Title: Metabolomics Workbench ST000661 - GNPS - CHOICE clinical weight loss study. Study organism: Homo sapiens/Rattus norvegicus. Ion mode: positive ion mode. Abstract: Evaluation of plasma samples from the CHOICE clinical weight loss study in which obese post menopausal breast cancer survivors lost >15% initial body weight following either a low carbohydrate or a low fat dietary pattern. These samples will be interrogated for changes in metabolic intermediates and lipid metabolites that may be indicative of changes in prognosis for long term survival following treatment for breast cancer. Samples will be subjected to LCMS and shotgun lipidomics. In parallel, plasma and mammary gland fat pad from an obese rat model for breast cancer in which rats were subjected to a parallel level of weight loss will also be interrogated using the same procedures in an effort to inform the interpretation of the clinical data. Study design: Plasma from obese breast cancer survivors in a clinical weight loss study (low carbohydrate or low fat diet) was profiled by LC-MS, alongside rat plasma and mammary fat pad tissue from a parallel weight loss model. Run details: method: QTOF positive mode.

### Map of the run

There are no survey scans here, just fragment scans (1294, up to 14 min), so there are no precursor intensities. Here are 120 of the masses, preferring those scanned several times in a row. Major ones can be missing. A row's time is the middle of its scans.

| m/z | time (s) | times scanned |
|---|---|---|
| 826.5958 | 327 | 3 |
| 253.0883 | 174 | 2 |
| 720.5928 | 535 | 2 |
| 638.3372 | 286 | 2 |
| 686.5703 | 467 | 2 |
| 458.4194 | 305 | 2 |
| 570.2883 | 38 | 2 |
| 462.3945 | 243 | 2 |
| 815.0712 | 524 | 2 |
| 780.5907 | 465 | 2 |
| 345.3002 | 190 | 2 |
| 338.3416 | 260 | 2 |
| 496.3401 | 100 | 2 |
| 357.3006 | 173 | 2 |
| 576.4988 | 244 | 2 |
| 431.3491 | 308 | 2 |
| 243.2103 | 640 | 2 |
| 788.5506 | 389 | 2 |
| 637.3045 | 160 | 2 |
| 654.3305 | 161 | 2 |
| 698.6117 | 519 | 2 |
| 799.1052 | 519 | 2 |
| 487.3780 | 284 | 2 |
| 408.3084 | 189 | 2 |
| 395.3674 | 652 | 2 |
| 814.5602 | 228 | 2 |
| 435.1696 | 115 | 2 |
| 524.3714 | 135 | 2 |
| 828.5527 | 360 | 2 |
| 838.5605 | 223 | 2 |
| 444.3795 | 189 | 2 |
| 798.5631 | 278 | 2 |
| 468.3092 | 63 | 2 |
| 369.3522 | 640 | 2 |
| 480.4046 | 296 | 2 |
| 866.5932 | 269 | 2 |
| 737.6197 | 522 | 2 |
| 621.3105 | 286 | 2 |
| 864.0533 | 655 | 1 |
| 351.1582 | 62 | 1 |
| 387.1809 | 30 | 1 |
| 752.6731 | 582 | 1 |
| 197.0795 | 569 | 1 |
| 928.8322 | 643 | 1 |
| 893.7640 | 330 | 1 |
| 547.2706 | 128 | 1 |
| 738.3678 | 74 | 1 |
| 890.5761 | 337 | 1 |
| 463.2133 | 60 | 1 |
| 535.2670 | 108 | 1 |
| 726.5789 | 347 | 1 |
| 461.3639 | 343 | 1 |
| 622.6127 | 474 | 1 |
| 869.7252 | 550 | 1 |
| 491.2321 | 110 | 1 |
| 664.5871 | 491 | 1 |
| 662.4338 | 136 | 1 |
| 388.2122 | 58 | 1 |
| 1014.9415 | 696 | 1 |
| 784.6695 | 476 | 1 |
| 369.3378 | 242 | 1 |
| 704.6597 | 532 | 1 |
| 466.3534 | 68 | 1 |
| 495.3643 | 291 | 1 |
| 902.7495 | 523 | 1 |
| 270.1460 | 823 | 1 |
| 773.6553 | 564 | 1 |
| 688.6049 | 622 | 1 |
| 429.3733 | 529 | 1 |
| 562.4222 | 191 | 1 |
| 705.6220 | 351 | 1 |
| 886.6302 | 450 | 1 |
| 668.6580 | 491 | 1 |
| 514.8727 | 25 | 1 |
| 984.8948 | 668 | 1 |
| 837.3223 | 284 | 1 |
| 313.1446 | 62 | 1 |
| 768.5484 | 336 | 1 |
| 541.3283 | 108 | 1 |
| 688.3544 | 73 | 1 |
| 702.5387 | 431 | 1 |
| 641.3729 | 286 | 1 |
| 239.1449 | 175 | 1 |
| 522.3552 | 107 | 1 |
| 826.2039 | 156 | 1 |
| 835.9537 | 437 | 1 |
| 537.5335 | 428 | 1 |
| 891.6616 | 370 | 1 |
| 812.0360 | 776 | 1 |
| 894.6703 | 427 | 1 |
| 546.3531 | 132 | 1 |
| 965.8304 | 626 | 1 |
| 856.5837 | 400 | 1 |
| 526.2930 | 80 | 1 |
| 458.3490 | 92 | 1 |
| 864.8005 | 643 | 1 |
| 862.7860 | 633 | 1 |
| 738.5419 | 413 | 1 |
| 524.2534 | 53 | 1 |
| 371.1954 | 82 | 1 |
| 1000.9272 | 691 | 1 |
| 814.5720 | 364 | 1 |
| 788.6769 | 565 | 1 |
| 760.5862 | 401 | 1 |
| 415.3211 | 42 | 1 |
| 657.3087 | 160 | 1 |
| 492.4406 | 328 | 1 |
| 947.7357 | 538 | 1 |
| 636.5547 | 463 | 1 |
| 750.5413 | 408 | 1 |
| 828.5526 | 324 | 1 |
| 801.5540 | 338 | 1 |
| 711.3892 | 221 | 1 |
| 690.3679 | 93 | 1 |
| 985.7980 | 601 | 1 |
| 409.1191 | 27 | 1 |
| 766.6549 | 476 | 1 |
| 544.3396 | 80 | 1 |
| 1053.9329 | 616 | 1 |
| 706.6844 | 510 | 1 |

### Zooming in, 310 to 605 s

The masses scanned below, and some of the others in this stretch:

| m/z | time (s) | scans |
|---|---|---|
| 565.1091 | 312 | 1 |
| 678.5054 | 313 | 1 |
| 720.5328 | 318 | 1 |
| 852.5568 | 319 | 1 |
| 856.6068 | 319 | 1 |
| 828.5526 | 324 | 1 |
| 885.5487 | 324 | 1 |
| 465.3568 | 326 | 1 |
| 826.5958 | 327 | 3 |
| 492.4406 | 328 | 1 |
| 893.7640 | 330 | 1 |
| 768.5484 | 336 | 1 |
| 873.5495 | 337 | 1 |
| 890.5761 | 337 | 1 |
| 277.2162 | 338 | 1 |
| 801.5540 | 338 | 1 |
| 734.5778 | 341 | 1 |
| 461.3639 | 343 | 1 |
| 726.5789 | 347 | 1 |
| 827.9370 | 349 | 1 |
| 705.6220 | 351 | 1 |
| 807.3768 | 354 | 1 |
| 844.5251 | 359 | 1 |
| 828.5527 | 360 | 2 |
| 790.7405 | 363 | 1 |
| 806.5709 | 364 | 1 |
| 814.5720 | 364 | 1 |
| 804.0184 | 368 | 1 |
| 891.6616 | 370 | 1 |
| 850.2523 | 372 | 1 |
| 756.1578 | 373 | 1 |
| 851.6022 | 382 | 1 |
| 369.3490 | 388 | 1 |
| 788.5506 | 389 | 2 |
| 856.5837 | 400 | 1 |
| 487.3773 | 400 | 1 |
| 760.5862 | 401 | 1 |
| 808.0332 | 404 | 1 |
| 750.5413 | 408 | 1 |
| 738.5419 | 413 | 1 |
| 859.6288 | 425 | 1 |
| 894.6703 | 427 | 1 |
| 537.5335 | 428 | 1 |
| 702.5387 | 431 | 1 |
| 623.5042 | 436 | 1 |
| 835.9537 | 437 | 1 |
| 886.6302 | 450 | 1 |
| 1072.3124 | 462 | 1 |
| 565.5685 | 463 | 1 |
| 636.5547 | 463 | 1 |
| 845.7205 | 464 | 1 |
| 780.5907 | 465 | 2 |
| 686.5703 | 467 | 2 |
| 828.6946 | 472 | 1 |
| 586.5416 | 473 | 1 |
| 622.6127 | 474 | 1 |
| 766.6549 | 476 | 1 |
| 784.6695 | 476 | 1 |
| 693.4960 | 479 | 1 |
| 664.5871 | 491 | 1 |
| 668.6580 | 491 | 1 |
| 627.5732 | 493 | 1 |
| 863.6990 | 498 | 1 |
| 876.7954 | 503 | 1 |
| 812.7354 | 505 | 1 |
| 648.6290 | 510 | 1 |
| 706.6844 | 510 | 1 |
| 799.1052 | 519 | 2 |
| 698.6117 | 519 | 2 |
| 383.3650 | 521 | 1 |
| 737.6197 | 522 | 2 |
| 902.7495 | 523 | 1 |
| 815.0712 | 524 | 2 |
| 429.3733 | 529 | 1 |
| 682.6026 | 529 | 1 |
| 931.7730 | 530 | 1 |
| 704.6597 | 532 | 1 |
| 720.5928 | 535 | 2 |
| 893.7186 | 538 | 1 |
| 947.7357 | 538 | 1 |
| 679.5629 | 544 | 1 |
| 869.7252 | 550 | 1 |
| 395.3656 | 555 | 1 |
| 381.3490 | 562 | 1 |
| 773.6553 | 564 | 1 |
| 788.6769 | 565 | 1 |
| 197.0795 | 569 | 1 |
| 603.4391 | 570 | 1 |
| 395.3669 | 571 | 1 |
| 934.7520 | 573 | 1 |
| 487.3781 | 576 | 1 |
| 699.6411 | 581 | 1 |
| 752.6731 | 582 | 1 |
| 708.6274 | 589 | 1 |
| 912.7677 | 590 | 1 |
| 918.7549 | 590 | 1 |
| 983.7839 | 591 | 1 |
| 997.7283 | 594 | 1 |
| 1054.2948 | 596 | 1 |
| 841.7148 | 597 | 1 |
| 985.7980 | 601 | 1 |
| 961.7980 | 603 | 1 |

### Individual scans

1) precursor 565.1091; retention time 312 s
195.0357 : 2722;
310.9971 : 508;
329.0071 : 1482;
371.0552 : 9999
Tentative formulas, best first: C25H26O13P+, score 0.18. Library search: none.

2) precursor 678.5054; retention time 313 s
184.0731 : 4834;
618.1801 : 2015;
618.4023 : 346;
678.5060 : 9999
[M+H]+ of PC 28:0, C36H72NO8P (rule-based lipid annotation).
Annotated peaks: 678.5060 = precursor | 184.0731 = C5H15NO4P+

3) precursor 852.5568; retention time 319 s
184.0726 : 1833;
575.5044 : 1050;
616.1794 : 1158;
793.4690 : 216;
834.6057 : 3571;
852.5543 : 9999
Fragments are those of a phosphatidylcholine. Mass fits PC 42:11, C50H78NO8P, as [M+H]+.
Annotated peaks: 852.5543 = precursor | 575.5044 = C37H67O4+ | 184.0726 = C5H15NO4P+

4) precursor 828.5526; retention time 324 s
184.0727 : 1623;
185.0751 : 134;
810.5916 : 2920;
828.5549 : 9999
PC 40:9, C48H78NO8P, [M+H]+; phosphatidylcholine by its class-specific fragments.
Annotated peaks: 828.5549 = precursor | 184.0727 = C5H15NO4P+

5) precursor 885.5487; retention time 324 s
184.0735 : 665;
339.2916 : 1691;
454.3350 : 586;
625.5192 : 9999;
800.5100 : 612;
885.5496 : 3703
Likely formula C47H81O13P ([M+H]+, ion C47H82O13P+). Likely class: Glycerophospholipids.

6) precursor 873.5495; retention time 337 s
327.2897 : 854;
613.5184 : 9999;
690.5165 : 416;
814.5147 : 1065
Lipid PI 37:4 (C46H81O13P, [M+H]+); chains and positions are not fixed.
Annotated peaks: 613.5184 = C40H69O4+ | 327.2897 = C20H39O3+

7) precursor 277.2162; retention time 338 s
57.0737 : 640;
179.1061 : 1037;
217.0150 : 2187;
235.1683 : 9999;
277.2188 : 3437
Likely formula C18H28O2 ([M+H]+, ion C18H29O2+).
Annotated peaks: 277.2188 = precursor | 235.1683 = C15H23O2+ | 179.1061 = C11H15O2+

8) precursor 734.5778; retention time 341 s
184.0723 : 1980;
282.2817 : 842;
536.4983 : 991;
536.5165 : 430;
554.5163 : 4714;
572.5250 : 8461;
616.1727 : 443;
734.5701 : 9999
Level 4: C40H79NO10 | [M+H]+.
Annotated peaks: 734.5701 = precursor | 572.5250 = C34H70NO5+ | 554.5163 = C34H68NO4+ | 536.4983 = C38H64O+•

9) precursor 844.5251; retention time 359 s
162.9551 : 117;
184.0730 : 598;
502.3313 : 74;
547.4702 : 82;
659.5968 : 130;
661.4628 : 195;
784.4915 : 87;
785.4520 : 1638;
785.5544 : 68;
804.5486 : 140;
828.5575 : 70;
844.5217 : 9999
Probably PC 38:6, C46H80NO8P, as [M+K]+. Another ion of the same compound would help confirm this.
Annotated peaks: 844.5217 = precursor | 785.4520 = C43H71KO8P+ | 659.5968 = C43H79O4+ | 547.4702 = C35H63O4+ | 162.9551 = C2H5KO4P+

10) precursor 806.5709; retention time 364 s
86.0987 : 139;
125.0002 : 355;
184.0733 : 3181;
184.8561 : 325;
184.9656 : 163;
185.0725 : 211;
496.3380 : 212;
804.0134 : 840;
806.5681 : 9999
Comes out with scan 9, and the two masses fit one molecule, C46H80NO8P, as [M+K]+ there and [M+H]+ here. Level 3: PC 38:6 | C46H80NO8P | [M+H]+.
Annotated peaks: 806.5681 = precursor | 496.3380 = C24H51NO7P+ | 184.0733 = C5H15NO4P+ | 125.0002 = C2H6O4P+

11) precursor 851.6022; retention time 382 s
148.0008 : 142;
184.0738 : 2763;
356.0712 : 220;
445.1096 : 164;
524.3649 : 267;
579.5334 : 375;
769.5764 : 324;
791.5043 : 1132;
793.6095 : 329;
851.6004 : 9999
A weak lead: PC 40:6;O, C48H84NO9P, [M+H]+. What was isolated is the M+1 isotope of that ion.

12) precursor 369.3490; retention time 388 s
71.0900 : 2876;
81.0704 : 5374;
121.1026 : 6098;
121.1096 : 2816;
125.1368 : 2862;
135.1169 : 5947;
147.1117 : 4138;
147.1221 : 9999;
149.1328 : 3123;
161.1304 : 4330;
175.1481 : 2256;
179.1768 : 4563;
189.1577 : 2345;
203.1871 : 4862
Low-mass fragments fit 149.1328 C11H17+, 135.1169 C10H15+, 81.0704 C6H9+. No confident formula. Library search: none.

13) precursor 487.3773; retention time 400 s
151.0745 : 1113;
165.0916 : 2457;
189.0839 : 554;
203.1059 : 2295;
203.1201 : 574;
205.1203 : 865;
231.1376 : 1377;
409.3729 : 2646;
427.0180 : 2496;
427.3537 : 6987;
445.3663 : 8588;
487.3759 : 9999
The ion is C31H51O4+. This scan alone may not settle the call.
Annotated peaks: 487.3759 = precursor | 445.3663 = C29H49O3+ | 231.1376 = C15H19O2+ | 203.1059 = C13H15O2+ | 165.0916 = C10H13O2+ | 151.0745 = C9H11O2+

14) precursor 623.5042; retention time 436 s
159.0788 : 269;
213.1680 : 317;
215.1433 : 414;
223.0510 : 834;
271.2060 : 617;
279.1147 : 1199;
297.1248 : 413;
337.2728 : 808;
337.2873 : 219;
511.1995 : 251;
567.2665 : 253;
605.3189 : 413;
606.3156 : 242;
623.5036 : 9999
Tentative composition C41H67O4+. Another ion of the same compound would help confirm this.

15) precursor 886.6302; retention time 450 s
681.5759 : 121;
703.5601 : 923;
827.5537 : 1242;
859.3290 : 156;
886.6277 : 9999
Likely formula C50H90NO8P ([M+Na]+, ion C50H90NNaO8P+). Likely class: Glycerophospholipids.
Annotated peaks: 886.6277 = precursor | 827.5537 = C47H81NaO8P+

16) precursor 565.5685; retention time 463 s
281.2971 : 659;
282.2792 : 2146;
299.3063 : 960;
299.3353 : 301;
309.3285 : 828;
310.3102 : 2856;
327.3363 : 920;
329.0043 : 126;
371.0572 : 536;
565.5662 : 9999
Likely N-[2-(hexadecanoylamino)ethyl]octadecanamide, CCCCCCCCCCCCCCCCCC(=O)NCCNC(=O)CCCCCCCCCCCCCCC or a close isomer (C36H72N2O2, [M+H]+). Likely class: Fatty Acyls.
Annotated peaks: 565.5662 = precursor | 327.3363 = C20H43N2O+ | 310.3102 = C20H40NO+ | 299.3063 = C18H39N2O+ | 282.2792 = C18H36NO+

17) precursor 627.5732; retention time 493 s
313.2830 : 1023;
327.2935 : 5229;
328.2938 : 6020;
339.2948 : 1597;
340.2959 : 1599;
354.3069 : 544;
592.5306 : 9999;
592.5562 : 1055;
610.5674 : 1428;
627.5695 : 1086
Tentative composition C38H76NO5+. What was isolated is the M+1 isotope of that ion.

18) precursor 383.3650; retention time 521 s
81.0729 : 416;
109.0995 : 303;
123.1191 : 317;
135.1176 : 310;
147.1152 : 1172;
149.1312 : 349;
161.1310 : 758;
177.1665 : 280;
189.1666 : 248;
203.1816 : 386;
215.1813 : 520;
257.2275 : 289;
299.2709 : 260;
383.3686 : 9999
Low-mass fragments fit 135.1176 C10H15+. No confident formula. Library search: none.

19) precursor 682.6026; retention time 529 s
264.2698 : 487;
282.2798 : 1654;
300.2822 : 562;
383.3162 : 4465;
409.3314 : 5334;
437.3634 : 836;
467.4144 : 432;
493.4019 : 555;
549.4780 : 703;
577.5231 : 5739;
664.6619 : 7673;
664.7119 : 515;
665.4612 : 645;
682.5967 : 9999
The ion is C41H80NO6+. Likely class: Glycerolipids.
Annotated peaks: 682.5967 = precursor | 577.5231 = C40H67NO+• | 437.3634 = C27H49O4+ | 409.3314 = C25H45O4+ | 383.3162 = C23H43O4+ | 282.2798 = C18H36NO+ | 264.2698 = C18H34N+

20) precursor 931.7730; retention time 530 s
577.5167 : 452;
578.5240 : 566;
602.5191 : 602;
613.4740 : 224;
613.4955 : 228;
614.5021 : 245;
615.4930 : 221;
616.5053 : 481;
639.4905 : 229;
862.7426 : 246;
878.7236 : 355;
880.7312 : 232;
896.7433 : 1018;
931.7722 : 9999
Tentative composition C59H104NaO6+.

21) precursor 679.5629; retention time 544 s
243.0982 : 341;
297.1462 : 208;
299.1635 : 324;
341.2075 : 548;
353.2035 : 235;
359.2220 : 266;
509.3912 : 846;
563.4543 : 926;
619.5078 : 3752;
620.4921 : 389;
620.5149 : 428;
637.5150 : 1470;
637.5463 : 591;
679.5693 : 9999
Neutral losses: C3H6 to 637.5150, C3H9N to 620.4921. Tentative formulas, best first: C40H75N2O6+, score 0.13. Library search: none.

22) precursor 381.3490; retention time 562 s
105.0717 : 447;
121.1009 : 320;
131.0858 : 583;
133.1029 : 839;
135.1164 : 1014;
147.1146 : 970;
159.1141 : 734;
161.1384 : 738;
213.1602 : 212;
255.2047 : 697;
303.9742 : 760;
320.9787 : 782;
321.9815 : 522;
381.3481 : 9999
Low-mass fragments fit 135.1164 C10H15+, 131.0858 C10H11+, 121.1009 C9H13+. No confident formula. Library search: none.

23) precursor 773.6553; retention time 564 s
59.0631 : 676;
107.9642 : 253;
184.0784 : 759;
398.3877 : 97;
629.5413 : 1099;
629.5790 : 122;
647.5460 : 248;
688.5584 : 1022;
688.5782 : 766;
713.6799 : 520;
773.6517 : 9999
Likely formula C44H89N2O6P ([M+H]+, ion C44H90N2O6P+).

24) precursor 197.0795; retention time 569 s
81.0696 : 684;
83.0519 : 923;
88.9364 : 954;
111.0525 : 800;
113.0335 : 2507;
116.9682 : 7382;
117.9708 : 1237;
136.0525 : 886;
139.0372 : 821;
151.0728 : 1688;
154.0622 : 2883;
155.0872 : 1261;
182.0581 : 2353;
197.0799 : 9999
Low-mass fragments fit 81.0696 C6H9+. No confident formula. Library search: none.

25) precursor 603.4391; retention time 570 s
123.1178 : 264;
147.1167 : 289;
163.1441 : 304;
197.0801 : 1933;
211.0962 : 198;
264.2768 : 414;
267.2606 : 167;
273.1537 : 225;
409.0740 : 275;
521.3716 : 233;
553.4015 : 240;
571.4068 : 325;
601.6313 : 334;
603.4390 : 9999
Tentative composition C38H60NaO4+.
Annotated peaks: 603.4390 = precursor | 211.0962 = C11H15O4+ | 197.0801 = C10H13O4+ | 147.1167 = C11H15+ | 123.1178 = C9H15+

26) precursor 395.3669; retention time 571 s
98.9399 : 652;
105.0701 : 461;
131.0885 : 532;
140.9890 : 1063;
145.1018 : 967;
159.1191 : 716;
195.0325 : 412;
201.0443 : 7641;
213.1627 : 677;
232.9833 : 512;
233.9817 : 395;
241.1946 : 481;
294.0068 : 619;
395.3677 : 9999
Low-mass fragments fit 145.1018 C11H13+, 105.0701 C8H9+. No confident formula. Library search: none.

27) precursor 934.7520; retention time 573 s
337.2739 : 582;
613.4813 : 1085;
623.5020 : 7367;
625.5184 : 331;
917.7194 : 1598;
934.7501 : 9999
Likely formula C59H96O7 ([M+NH4]+, ion C59H100NO7+).
Annotated peaks: 934.7501 = precursor | 917.7194 = C59H97O7+ | 625.5184 = C41H69O4+ | 623.5020 = C41H67O4+ | 613.4813 = C39H65O5+ | 337.2739 = C21H37O3+

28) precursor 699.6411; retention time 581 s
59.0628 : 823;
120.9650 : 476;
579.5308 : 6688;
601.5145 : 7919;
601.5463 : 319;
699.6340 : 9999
Reads as inorganic or metal-containing ion.

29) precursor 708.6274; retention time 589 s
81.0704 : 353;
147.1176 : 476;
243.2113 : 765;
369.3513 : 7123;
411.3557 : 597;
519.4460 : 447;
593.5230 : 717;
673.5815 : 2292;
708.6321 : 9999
[M+NH4]+ of C47H78O3; a weak lead is CCCc1oc(CCCCCCCCCCC(=O)OC2CCC3(C)C(=CCC4C3CCC3(C)C(C(C)CCCC(C)C)CCC43)C2)c(C)c1C or something close to it. Likely class: Steroids and steroid derivatives.
Annotated peaks: 708.6321 = precursor | 369.3513 = C27H45+ | 243.2113 = C18H27+ | 147.1176 = C11H15+ | 81.0704 = C6H9+

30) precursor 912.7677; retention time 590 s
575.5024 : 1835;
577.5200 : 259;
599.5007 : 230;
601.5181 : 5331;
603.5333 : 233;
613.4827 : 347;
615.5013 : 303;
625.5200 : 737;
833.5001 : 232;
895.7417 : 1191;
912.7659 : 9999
Tentative composition C57H102NO7+.
Annotated peaks: 912.7659 = precursor | 895.7417 = C57H99O7+ | 625.5200 = C41H69O4+ | 615.5013 = C39H67O5+ | 613.4827 = C39H65O5+ | 603.5333 = C39H71O4+ | 601.5181 = C39H69O4+ | 599.5007 = C39H67O4+ | 577.5200 = C37H69O4+ | 575.5024 = C37H67O4+

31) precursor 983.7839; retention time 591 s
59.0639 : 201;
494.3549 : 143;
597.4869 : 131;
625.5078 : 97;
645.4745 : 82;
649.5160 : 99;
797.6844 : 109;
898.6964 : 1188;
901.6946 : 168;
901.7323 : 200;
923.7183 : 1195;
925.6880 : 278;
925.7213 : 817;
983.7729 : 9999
Tentative composition C63H103N2O6+. Another ion of the same compound would help confirm this.

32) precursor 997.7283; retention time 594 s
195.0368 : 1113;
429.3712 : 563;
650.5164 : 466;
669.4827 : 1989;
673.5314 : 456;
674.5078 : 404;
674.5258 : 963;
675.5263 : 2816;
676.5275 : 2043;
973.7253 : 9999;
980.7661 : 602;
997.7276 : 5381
Tentative composition C65H98NaO6+. Another ion of the same compound would help confirm this.

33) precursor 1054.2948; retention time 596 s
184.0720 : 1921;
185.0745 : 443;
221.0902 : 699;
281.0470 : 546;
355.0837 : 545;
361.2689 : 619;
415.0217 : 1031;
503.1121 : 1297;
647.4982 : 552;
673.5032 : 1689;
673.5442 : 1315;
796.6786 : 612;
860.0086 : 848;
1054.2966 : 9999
Reads as siloxane background ion. This scan alone may not settle the call.

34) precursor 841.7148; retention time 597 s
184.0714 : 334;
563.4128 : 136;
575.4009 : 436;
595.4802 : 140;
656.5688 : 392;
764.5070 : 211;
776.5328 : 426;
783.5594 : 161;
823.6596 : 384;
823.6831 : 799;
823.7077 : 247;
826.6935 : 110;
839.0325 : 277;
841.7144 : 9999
Probably SM 44:2;O2, C49H97N2O6P, as [M+H]+.

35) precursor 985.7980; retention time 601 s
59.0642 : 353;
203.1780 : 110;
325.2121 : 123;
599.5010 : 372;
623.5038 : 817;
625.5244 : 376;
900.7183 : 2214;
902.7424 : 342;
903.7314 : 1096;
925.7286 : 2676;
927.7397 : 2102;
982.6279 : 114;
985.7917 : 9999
Tentative composition C63H105N2O6+. Another ion of the same compound would help confirm this.
Annotated peaks: 985.7917 = precursor | 927.7397 = C61H99O6+ | 925.7286 = C61H97O6+ | 902.7424 = C62H96NO3+ | 900.7183 = C59H96O6+• | 625.5244 = C44H67NO+• | 623.5038 = C41H67O4+ | 325.2121 = C17H29N2O4+

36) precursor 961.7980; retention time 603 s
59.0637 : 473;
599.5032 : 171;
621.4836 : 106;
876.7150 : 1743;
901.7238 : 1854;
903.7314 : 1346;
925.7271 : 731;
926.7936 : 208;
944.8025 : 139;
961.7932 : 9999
Tentative composition C61H105N2O6+. Another ion of the same compound would help confirm this.
Annotated peaks: 961.7932 = precursor | 903.7314 = C58H97NO6+• | 901.7238 = C59H97O6+ | 621.4836 = C36H65N2O6+

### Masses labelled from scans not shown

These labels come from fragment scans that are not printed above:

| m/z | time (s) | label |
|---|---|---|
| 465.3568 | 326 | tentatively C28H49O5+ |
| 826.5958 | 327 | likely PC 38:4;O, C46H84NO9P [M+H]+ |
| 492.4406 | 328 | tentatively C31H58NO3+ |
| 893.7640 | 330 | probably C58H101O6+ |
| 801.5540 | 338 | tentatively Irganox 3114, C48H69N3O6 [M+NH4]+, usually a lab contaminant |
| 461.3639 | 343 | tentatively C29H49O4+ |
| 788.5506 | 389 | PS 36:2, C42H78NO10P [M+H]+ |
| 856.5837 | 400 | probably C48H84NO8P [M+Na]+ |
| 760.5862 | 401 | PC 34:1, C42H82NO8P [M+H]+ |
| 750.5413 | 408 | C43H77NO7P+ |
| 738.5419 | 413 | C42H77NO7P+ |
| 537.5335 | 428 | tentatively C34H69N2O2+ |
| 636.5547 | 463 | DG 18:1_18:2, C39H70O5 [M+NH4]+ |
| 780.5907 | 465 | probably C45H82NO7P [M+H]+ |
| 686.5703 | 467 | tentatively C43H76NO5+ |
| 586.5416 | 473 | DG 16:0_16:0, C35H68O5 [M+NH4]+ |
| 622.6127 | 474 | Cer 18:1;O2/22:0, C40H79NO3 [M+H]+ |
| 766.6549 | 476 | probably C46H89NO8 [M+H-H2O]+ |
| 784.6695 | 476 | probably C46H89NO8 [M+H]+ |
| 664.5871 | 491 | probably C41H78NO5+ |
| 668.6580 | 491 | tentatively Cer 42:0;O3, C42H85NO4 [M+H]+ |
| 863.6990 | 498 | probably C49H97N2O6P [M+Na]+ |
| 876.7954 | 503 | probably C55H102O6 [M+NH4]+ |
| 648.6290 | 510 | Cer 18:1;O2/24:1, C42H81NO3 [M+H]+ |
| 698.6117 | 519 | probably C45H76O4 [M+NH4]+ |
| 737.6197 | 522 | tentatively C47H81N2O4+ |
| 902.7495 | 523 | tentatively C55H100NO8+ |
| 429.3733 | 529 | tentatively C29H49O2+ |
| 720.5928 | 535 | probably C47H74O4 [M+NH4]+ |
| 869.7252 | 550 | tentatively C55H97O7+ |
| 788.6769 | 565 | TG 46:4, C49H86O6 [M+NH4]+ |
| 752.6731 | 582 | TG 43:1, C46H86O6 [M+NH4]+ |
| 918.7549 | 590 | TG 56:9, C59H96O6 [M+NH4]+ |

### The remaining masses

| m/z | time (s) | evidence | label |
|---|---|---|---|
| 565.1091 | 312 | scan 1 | unlabelled |
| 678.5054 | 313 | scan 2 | PC 28:0, C36H72NO8P [M+H]+ |
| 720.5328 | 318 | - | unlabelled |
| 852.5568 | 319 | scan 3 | PC 42:11, C50H78NO8P [M+H]+ |
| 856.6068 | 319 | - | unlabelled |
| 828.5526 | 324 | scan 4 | PC 40:9, C48H78NO8P [M+H]+ |
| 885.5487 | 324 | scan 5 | probably C47H81O13P [M+H]+ |
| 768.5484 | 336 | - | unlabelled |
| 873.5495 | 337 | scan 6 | PI 37:4, C46H81O13P [M+H]+ |
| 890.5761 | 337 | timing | probably [M+NH4]+ of the molecule that gives 873.5495 (PI 37:4) |
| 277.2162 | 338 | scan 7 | probably C18H28O2 [M+H]+ |
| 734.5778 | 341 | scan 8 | probably C40H79NO10 [M+H]+ |
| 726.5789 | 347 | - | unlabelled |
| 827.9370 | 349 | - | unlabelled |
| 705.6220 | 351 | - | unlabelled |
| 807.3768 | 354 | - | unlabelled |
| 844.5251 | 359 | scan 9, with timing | probably [M+K]+ of the molecule that gives 806.5709 (PC 38:6) |
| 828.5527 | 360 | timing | probably [M+Na]+ of the molecule that gives 806.5709 (PC 38:6) |
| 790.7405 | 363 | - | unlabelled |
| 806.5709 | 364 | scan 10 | PC 38:6, C46H80NO8P [M+H]+ |
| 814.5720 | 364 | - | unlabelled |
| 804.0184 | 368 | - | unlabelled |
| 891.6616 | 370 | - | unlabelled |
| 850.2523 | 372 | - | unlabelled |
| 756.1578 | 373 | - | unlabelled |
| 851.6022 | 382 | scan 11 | perhaps an isotope peak of C48H85NO9P+ |
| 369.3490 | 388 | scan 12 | unlabelled |
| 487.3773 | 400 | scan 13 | probably C31H51O4+ |
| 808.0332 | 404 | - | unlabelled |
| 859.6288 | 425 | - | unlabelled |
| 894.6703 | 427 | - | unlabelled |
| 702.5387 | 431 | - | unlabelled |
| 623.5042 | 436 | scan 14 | tentatively C41H67O4+ |
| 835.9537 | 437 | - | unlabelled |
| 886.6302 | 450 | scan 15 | probably C50H90NO8P [M+Na]+ |
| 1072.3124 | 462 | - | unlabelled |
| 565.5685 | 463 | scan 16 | likely N-[2-(hexadecanoylamino)ethyl]octadecanamide or an isomer, C36H72N2O2 [M+H]+, usually a lab contaminant |
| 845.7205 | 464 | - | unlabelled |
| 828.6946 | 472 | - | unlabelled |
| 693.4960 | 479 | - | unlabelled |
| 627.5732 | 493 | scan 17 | perhaps an isotope peak of C38H76NO5+ |
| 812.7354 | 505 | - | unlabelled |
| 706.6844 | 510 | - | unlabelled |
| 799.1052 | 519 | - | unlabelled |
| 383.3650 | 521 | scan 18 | unlabelled |
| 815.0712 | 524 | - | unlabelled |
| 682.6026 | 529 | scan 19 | C41H80NO6+ |
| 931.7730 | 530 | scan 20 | tentatively C59H104NaO6+ |
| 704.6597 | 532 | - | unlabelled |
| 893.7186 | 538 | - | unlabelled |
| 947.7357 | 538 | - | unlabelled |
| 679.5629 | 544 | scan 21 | unlabelled |
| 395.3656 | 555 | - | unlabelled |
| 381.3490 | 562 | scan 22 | unlabelled |
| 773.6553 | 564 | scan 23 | probably C44H89N2O6P [M+H]+ |
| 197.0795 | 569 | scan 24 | unlabelled |
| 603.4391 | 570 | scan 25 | tentatively C38H60NaO4+ |
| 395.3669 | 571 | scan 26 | unlabelled |
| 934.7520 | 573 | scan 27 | probably C59H96O7 [M+NH4]+ |
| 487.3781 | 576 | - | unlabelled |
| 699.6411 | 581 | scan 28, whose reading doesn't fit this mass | unlabelled |
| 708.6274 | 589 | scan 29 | tentatively CCCc1oc(CCCCCCCCCCC(=O)OC2CCC3(C)C(=CCC4C3CCC3(C)C(C(C)CCCC(C)C)CCC43)C2)c(C)c1C or an isomer, C47H78O3 [M+NH4]+ |
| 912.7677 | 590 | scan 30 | tentatively C57H102NO7+ |
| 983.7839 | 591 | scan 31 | tentatively C63H103N2O6+ |
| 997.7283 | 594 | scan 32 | tentatively C65H98NaO6+ |
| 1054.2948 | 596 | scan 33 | probably a siloxane background ion |
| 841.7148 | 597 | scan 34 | likely SM 44:2;O2, C49H97N2O6P [M+H]+ |
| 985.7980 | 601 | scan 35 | tentatively C63H105N2O6+ |
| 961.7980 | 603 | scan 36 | tentatively C61H105N2O6+ |

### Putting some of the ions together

- At 337 s, 2 masses probably come from one molecule, PI 37:4 (C46H81O13P): 873.5495 [M+H]+ and 890.5761 [M+NH4]+.
- At 364 s, 3 masses probably come from one molecule, PC 38:6 (C46H80NO8P): 806.5709 [M+H]+, 828.5527 [M+Na]+ and 844.5251 [M+K]+.